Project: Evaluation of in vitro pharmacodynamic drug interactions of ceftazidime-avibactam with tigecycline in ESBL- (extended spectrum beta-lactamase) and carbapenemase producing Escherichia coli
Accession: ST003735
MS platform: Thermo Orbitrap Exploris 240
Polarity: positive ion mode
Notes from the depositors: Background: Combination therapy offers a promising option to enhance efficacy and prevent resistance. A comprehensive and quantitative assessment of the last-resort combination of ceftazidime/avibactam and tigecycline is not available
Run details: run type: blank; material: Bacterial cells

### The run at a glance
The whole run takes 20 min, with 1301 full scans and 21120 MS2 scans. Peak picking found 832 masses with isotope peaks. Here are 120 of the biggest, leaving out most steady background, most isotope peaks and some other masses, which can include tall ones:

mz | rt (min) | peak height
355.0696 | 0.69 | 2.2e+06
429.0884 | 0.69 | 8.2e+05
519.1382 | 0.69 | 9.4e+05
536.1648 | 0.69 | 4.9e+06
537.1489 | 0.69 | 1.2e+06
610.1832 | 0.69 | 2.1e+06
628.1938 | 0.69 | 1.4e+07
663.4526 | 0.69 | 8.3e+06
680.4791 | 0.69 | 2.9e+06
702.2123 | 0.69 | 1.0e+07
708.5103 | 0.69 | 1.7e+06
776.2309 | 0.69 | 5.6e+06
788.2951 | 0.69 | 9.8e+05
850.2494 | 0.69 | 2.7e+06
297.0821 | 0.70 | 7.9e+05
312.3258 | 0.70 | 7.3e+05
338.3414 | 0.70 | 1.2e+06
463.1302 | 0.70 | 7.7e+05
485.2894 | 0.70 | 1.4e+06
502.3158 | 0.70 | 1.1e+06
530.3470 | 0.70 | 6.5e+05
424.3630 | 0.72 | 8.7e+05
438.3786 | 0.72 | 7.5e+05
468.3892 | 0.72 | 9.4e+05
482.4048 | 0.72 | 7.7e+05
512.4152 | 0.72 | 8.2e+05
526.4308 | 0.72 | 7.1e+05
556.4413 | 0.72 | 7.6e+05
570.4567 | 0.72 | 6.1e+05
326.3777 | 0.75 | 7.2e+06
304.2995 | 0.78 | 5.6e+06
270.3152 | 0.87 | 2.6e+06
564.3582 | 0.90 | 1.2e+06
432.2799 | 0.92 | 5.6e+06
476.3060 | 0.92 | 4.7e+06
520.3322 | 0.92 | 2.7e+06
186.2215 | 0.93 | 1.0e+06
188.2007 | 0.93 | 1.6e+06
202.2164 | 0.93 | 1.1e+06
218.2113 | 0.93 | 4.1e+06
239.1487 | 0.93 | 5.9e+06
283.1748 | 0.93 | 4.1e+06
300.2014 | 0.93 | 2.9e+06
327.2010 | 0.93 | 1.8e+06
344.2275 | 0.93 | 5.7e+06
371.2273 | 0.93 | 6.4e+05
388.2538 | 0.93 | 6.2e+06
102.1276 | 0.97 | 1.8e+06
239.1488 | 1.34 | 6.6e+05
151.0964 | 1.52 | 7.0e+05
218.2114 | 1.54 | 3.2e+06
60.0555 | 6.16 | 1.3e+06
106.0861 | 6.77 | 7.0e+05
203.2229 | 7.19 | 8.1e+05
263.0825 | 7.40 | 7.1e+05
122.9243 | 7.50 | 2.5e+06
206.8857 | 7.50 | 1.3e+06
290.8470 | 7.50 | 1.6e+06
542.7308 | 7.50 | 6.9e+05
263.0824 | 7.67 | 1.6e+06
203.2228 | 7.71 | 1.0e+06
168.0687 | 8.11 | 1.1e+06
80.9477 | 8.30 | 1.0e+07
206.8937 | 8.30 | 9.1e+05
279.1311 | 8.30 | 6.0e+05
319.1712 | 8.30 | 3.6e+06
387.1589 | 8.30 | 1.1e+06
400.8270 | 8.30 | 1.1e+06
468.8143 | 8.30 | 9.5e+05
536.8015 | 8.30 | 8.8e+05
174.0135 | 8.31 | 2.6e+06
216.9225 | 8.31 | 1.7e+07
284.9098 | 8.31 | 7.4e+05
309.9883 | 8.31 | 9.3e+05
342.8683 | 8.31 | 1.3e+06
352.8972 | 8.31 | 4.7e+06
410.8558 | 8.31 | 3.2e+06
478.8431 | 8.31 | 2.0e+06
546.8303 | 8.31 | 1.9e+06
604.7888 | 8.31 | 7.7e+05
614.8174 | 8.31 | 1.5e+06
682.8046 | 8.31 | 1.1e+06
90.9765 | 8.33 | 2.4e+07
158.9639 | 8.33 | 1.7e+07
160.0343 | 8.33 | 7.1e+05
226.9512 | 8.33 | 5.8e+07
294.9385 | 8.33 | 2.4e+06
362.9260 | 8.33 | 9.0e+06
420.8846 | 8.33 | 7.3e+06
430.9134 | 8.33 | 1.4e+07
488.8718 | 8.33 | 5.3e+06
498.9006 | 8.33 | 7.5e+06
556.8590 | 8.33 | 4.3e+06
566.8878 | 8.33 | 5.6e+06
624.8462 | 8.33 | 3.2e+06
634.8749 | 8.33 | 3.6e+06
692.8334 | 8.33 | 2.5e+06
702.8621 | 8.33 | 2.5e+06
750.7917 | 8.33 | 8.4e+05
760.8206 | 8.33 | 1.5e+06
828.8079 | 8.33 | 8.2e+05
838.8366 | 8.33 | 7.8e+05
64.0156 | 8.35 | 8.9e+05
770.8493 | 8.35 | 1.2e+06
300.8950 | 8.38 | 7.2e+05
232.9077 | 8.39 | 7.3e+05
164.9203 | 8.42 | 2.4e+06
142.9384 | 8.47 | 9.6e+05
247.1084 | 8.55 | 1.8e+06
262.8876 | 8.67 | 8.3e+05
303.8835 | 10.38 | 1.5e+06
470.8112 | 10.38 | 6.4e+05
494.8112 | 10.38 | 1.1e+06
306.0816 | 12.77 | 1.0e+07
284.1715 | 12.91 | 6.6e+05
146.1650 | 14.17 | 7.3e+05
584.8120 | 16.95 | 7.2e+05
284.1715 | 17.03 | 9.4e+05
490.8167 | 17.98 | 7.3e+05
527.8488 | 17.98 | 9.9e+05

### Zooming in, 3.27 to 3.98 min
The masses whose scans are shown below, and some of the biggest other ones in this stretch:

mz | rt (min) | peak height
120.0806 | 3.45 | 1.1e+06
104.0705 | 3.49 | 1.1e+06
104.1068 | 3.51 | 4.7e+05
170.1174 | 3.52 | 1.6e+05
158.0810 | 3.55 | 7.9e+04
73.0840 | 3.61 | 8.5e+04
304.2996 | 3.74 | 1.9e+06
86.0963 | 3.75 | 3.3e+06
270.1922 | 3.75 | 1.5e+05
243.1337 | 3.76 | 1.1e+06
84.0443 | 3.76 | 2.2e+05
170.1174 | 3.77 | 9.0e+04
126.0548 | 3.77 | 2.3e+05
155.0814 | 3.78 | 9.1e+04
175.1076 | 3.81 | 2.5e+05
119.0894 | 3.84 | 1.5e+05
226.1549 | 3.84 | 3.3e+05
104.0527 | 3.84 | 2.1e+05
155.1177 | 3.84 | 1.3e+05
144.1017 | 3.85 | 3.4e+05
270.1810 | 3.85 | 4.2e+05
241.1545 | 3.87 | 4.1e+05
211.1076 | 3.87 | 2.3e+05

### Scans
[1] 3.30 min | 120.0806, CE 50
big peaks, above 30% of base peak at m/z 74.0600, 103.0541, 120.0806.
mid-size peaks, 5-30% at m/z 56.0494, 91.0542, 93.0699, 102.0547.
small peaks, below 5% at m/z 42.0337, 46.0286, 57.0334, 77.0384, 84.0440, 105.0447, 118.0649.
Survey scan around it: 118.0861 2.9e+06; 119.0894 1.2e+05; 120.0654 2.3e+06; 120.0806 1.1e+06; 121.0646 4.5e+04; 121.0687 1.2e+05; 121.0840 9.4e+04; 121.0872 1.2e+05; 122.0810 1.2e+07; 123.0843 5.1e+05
Composition C8H10N+; not identified further. Possibly formed in the source.
Peak formulas, by exact mass:
  56.0494 C3H6N+ (C5H4 lost)
  77.0384 C6H5+ (C2H5N lost)
  91.0542 C7H7+ (CH3N lost)
  93.0699 C7H9+ (HCN lost)
  103.0541 C8H7+ (NH3 lost)
  120.0806 C8H10N+ (precursor)

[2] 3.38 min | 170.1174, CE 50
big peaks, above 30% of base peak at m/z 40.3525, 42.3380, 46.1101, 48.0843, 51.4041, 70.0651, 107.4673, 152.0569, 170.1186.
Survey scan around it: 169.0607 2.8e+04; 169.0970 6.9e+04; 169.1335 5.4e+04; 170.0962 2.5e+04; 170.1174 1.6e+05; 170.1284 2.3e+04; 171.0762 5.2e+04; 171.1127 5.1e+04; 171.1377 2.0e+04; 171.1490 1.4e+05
Composition C9H16NO2+; not identified further. This scan alone may not settle the call. Some main peaks are unassigned, so the spectrum may be mixed.

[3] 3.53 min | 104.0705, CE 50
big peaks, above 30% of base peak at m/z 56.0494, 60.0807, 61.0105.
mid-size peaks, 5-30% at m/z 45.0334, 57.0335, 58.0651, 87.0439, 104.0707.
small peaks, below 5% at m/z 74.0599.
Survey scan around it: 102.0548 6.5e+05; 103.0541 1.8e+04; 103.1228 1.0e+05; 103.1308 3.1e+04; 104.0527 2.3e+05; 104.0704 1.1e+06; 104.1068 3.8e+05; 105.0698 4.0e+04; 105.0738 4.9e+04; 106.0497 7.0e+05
Composition C4H10NO2+; not identified further.
Peak formulas, by exact mass:
  45.0334 C2H5O+ (C2H5NO lost)
  56.0494 C3H6N+ (CH4O2 lost)
  57.0335 C3H5O+ (CH5NO lost)
  58.0651 C3H8N+ (CH2O2 lost)
  60.0807 C3H10N+ (CO2 lost)
  74.0599 C3H8NO+ (CH2O lost)
  87.0439 C4H7O2+ (NH3 lost)
  104.0707 C4H10NO2+ (precursor)

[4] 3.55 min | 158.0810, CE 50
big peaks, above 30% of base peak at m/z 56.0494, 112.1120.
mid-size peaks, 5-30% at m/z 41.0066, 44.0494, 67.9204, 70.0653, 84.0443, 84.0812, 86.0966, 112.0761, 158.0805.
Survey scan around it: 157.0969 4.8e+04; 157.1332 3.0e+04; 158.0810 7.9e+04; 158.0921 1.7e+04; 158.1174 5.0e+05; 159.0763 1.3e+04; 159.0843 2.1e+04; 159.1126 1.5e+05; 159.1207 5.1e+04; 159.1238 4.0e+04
Small ions: 86.0966 C5H12N+, 84.0812 C5H10N+, 84.0443 C4H6NO+, 70.0653 C4H8N+, 56.0494 C3H6N+, 44.0494 C2H6N+. The spectrum may be mixed.

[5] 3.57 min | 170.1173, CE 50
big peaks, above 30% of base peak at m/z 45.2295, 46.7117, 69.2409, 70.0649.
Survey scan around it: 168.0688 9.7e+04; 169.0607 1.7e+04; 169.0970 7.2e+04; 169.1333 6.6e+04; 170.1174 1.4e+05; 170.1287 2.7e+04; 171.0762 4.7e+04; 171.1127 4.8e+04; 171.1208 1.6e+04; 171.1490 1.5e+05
Composition C9H16NO2+; not identified further. This scan alone may not settle the call. Some main peaks are unassigned, so the spectrum may be mixed.

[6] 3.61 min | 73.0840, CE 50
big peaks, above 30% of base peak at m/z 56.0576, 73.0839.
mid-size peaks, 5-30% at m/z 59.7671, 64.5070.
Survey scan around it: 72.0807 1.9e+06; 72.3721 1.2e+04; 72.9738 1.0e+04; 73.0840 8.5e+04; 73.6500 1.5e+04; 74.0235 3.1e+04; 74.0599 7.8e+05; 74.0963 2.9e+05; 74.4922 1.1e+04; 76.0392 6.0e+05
Composition C4H10N+; not identified further. What was isolated is the M+1 isotope of that ion.

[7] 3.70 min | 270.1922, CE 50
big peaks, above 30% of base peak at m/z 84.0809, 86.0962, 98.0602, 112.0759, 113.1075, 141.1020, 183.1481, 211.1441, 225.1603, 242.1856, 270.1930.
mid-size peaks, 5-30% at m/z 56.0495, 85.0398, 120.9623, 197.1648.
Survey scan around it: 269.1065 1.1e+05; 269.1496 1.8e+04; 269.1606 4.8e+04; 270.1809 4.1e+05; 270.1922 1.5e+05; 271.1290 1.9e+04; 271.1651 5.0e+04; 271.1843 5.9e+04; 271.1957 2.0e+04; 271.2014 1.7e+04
Ion C12H24N5O2+, likely [M+H]+ of C12H23N5O2; structure open. This scan alone may not settle the call. The spectrum may be mixed.
Peak formulas, by exact mass:
  56.0495 C3H6N+
  84.0809 C5H10N+
  85.0398 C3H5N2O+
  86.0962 C5H12N+
  98.0602 C5H8NO+
  112.0759 C6H10NO+
  113.1075 C6H13N2+
  141.1020 C7H13N2O+
  197.1648 C11H21N2O+ (CH3N3O lost)
  211.1441 C11H19N2O2+ (CH5N3 lost)
  270.1930 C12H24N5O2+ (precursor)
Candidates for C12H23N5O2 [M+H]+, with the chance of each:
  cyclo(L-Leu-Arg), CC(C)CC1NC(=O)C(CCCNC(=N)N)NC1=O (19%)
  CCC(C)C1NC(=O)C(CCCNC(=N)N)NC1=O (in silico) (3%)
  other (78%)

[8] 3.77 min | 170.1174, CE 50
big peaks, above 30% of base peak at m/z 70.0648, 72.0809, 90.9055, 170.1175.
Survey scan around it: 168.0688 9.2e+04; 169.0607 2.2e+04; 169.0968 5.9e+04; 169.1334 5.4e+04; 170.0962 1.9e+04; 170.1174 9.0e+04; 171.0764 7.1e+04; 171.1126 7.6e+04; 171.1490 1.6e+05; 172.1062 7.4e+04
Ion C9H16NO2+, likely [M+H]+ of C9H15NO2; structure open.
Peak formulas, by exact mass:
  70.0648 C4H8N+
  72.0809 C4H10N+ (C5H6O2 lost)
  170.1175 C9H16NO2+ (precursor)

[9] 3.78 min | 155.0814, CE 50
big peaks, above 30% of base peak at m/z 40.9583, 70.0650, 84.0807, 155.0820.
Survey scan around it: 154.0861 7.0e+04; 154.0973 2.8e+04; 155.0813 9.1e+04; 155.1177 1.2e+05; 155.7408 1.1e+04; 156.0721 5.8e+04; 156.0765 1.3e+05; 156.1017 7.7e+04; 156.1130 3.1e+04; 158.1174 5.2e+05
Composition C7H11N2O2+; not identified further.
Peak formulas, by exact mass:
  70.0650 C4H8N+ (C3H3NO2 lost)
  84.0807 C5H10N+ (C2HNO2 lost)
  155.0820 C7H11N2O2+ (precursor)
Candidates for C7H10N2O2 [M+H]+, with the chance of each:
  3-ethenyl-4-methylpiperazine-2,6-dione, C=CC1C(=O)NC(=O)CN1C (18%)
  CC1CCN2C(=O)NC(=O)C12 (8%)
  Cyclo-prolylglycine, O=C1NCC(=O)N2CCCC12 (5%)
  other (69%)

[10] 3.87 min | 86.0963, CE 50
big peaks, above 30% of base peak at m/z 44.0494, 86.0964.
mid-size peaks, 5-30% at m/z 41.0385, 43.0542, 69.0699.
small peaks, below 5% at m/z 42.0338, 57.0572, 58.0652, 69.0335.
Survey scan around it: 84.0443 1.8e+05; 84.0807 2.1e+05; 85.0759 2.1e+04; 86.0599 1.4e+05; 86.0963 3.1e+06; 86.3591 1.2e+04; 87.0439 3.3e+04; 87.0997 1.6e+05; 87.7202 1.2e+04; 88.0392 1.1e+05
Composition C5H12N+; not identified further. Possibly formed in the source.
Peak formulas, by exact mass:
  41.0385 C3H5+ (C2H7N lost)
  42.0338 C2H4N+ (C3H8 lost)
  43.0542 C3H7+ (C2H5N lost)
  44.0494 C2H6N+ (C3H6 lost)
  58.0652 C3H8N+ (C2H4 lost)
  69.0699 C5H9+ (NH3 lost)
  86.0964 C5H12N+ (precursor)

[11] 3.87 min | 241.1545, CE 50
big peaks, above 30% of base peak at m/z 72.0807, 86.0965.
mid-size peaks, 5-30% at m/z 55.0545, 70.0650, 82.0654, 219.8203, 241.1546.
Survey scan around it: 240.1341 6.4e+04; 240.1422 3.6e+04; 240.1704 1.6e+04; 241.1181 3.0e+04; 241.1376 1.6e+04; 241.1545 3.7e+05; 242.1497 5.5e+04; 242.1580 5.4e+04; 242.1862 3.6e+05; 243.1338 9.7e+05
Composition C12H21N2O3+; not identified further. Class: Carboxylic acids and derivatives.
Peak formulas, by exact mass:
  55.0545 C4H7+
  70.0650 C4H8N+
  72.0807 C4H10N+
  82.0654 C5H8N+
  86.0965 C5H12N+
  241.1546 C12H21N2O3+ (precursor)

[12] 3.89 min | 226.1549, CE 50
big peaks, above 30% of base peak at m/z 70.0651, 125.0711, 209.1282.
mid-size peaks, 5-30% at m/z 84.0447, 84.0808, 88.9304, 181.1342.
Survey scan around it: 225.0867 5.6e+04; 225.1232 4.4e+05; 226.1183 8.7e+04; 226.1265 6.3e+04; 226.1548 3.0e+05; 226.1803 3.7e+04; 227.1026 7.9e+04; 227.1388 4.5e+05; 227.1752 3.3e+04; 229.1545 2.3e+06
Composition C11H20N3O2+; not identified further. Class: Carboxylic acids and derivatives.
Peak formulas, by exact mass:
  70.0651 C4H8N+
  84.0447 C4H6NO+
  84.0808 C5H10N+
  125.0711 C6H9N2O+
  181.1342 C10H17N2O+ (CH3NO lost)
  209.1282 C11H17N2O2+ (NH3 lost)

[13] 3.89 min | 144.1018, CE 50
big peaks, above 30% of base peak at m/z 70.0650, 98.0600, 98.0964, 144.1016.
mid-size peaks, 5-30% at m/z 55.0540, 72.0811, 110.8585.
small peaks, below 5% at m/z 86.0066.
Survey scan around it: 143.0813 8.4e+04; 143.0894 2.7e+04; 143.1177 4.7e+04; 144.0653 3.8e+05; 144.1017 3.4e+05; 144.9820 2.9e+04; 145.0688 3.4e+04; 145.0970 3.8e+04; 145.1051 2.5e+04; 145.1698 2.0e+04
Composition C7H14NO2+; not identified further.
Peak formulas, by exact mass:
  55.0540 C4H7+ (C3H7NO2 lost)
  70.0650 C4H8N+ (C3H6O2 lost)
  72.0811 C4H10N+ (C3H4O2 lost)
  98.0600 C5H8NO+ (C2H6O lost)
  98.0964 C6H12N+ (CH2O2 lost)
  144.1016 C7H14NO2+ (precursor)

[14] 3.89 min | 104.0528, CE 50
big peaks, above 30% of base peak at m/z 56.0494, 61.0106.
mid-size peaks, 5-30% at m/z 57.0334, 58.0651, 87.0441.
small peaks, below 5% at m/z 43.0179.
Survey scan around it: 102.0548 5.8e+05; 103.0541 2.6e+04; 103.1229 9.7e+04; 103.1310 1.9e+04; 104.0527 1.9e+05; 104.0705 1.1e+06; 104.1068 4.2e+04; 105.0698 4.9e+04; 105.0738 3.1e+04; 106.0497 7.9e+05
Composition C4H10NS+; not identified further. Possibly formed in the source.
Peak formulas, by exact mass:
  56.0494 C3H6N+ (CH4S lost)
  58.0651 C3H8N+ (CH2S lost)
  61.0106 C2H5S+ (C2H5N lost)

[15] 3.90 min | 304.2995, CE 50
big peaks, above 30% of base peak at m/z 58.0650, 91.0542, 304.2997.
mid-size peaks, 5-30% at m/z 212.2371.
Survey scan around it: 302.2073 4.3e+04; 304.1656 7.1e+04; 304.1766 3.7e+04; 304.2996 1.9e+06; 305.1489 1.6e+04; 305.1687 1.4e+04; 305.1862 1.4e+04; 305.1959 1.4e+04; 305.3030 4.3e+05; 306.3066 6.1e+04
Composition C21H38N+; not identified further. Class: Benzene and substituted derivatives.
Peak formulas, by exact mass:
  58.0650 C3H8N+
  91.0542 C7H7+
  212.2371 C14H30N+ (C7H8 lost)
  304.2997 C21H38N+ (precursor)

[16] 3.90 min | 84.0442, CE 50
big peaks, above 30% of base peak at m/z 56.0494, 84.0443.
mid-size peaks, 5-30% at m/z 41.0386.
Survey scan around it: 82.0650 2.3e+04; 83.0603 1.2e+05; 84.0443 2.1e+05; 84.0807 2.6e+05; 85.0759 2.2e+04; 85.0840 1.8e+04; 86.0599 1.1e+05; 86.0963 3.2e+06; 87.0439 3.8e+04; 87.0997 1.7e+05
Composition C4H6NO+; not identified further.
Peak formulas, by exact mass:
  41.0386 C3H5+ (HNCO lost)
  56.0494 C3H6N+ (CO lost)
  84.0443 C4H6NO+ (precursor)

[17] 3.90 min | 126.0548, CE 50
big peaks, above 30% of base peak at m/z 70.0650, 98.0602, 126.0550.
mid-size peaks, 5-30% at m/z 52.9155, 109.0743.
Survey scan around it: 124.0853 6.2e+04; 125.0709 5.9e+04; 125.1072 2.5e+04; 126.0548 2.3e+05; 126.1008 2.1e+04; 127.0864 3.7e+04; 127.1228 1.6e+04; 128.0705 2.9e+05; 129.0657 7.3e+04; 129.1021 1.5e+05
Composition C6H8NO2+; not identified further.
Peak formulas, by exact mass:
  70.0650 C4H8N+ (C2O2 lost)
  98.0602 C5H8NO+ (CO lost)
  126.0550 C6H8NO2+ (precursor)

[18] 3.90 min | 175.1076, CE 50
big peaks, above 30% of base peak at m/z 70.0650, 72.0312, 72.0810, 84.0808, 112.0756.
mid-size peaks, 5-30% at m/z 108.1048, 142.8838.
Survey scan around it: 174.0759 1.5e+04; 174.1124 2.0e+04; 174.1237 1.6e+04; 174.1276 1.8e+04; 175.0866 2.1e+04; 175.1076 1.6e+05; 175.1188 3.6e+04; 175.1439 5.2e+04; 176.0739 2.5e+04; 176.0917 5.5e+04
Composition C7H15N2O3+; not identified further. Class: Carboxylic acids and derivatives.
Peak formulas, by exact mass:
  70.0650 C4H8N+
  72.0810 C4H10N+
  84.0808 C5H10N+ (C2H5NO3 lost)
  112.0756 C6H10NO+ (CH5NO2 lost)
Candidates for C7H14N2O3 [M+H]+, with the chance of each:
  N-epsilon-Formyl-L-lysine, NC(CCCCNC=O)C(=O)O (14%)
  other (86%)

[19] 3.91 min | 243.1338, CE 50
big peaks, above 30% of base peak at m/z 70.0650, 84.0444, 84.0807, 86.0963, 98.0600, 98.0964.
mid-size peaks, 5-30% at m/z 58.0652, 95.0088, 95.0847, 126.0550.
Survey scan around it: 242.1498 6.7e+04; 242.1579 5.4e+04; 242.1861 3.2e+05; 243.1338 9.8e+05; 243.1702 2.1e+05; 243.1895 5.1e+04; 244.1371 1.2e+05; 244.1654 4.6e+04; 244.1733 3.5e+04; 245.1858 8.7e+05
Composition C11H19N2O4+; not identified further.
Peak formulas, by exact mass:
  58.0652 C3H8N+
  70.0650 C4H8N+
  84.0444 C4H6NO+
  84.0807 C5H10N+
  86.0963 C5H12N+
  95.0847 C7H11+
  98.0600 C5H8NO+
  98.0964 C6H12N+
  126.0550 C6H8NO2+

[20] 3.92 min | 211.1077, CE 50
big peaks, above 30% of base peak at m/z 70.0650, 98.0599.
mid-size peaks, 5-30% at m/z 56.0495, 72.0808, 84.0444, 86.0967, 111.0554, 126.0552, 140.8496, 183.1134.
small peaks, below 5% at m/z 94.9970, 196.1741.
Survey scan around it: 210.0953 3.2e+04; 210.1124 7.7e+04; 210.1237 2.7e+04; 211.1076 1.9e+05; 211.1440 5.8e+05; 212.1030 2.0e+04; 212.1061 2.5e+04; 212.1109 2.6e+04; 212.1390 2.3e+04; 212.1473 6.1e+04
Composition C10H15N2O3+; not identified further.
Peak formulas, by exact mass:
  56.0495 C3H6N+
  70.0650 C4H8N+
  72.0808 C4H10N+
  84.0444 C4H6NO+
  86.0967 C5H12N+
  98.0599 C5H8NO+
  111.0554 C5H7N2O+
  126.0552 C6H8NO2+ (C4H7NO lost)
  183.1134 C9H15N2O2+ (CO lost)
Candidates for C10H14N2O3 [M+H]+, with the chance of each:
  Cyclic-Pro-hyp, O=C1C2CC(O)CN2C(=O)C2CCCN12 (10%)
  other (90%)

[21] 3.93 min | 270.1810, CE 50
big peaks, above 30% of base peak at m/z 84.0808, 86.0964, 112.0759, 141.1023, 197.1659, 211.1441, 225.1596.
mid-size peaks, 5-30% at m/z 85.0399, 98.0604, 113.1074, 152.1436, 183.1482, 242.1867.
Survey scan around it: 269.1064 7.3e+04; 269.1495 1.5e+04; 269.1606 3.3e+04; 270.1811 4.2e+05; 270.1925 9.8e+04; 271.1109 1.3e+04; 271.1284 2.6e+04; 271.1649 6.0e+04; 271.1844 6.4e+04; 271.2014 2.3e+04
Composition C13H24N3O3+; not identified further. Class: Carboxylic acids and derivatives.
Peak formulas, by exact mass:
  84.0808 C5H10N+
  85.0399 C3H5N2O+
  86.0964 C5H12N+
  98.0604 C5H8NO+
  112.0759 C6H10NO+
  113.1074 C6H13N2+
  141.1023 C7H13N2O+
  152.1436 C10H18N+
  183.1482 C10H19N2O+ (C3H5NO2 lost)
  211.1441 C11H19N2O2+ (C2H5NO lost)
  225.1596 C12H21N2O2+ (CH3NO lost)
  242.1867 C12H24N3O2+ (CO lost)

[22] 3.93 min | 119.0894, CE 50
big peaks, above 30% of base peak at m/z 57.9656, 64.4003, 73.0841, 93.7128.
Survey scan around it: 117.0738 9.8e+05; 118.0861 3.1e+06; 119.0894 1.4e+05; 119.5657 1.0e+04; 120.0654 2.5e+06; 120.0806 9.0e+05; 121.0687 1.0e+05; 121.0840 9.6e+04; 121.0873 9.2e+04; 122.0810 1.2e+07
Tentative composition C5H12NO2+. What was isolated is the M+1 isotope of that ion.

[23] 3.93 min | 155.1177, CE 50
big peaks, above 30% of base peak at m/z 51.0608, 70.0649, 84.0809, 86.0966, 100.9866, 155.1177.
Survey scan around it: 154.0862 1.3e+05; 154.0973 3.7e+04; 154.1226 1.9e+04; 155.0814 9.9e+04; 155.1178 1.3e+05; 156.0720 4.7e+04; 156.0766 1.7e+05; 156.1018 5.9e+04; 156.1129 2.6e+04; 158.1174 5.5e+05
Composition C8H15N2O+; not identified further.
Peak formulas, by exact mass:
  70.0649 C4H8N+ (C4H7NO lost)
  84.0809 C5H10N+ (C3H5NO lost)
  86.0966 C5H12N+ (C3H3NO lost)
  155.1177 C8H15N2O+ (precursor)

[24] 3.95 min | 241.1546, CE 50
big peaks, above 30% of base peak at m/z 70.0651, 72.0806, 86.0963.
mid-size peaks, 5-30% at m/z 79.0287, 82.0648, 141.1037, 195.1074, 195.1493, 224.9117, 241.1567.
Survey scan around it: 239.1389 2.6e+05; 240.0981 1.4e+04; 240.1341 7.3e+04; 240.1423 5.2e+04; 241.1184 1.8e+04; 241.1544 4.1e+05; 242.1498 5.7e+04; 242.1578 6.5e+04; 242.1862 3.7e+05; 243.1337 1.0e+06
Composition C12H21N2O3+; not identified further. Class: Carboxylic acids and derivatives.
Peak formulas, by exact mass:
  70.0651 C4H8N+
  72.0806 C4H10N+
  79.0287 C4H3N2+
  82.0648 C5H8N+
  86.0963 C5H12N+
  195.1493 C11H19N2O+ (CH2O2 lost)
  241.1567 C12H21N2O3+ (precursor)

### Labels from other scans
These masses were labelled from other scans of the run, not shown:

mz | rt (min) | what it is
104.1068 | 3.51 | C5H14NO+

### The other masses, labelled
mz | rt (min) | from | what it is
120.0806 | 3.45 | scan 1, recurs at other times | C8H10N+ (perhaps background, or a peak's tail)
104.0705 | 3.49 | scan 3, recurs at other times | C4H10NO2+ (perhaps background, or a peak's tail)
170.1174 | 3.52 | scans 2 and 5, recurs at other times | probably C9H16NO2+ (the spectrum may be mixed) (perhaps background, or a peak's tail)
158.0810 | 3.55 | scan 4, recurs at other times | unknown (perhaps background, or a peak's tail)
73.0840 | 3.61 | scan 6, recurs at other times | perhaps an isotope peak of C4H10N+ (perhaps background, or a peak's tail)
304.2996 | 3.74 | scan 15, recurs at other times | C21H38N+ (perhaps background, or a peak's tail)
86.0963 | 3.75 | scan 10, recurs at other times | C5H12N+ (perhaps background, or a peak's tail)
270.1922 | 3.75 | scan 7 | probably C12H23N5O2 [M+H]+ (the spectrum may be mixed)
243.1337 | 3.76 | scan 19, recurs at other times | C11H19N2O4+ (perhaps background, or a peak's tail)
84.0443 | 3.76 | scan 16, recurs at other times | C4H6NO+ (perhaps background, or a peak's tail)
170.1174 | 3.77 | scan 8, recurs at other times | probably C9H15NO2 [M+H]+ (perhaps background, or a peak's tail)
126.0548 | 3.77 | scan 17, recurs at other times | C6H8NO2+ (perhaps background, or a peak's tail)
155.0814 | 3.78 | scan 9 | C7H11N2O2+
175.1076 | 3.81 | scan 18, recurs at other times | C7H15N2O3+ (perhaps background, or a peak's tail)
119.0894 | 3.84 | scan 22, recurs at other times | perhaps an isotope peak of C5H12NO2+ (perhaps background, or a peak's tail)
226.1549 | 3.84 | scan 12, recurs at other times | C11H20N3O2+ (perhaps background, or a peak's tail)
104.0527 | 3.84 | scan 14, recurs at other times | C4H10NS+ (perhaps background, or a peak's tail)
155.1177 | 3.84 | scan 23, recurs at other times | C8H15N2O+ (perhaps background, or a peak's tail)
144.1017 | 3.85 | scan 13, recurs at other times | C7H14NO2+ (perhaps background, or a peak's tail)
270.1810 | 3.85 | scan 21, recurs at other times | C13H24N3O3+ (perhaps background, or a peak's tail)
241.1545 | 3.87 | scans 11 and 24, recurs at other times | C12H21N2O3+ (perhaps background, or a peak's tail)
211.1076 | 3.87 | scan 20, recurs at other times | C10H15N2O3+ (perhaps background, or a peak's tail)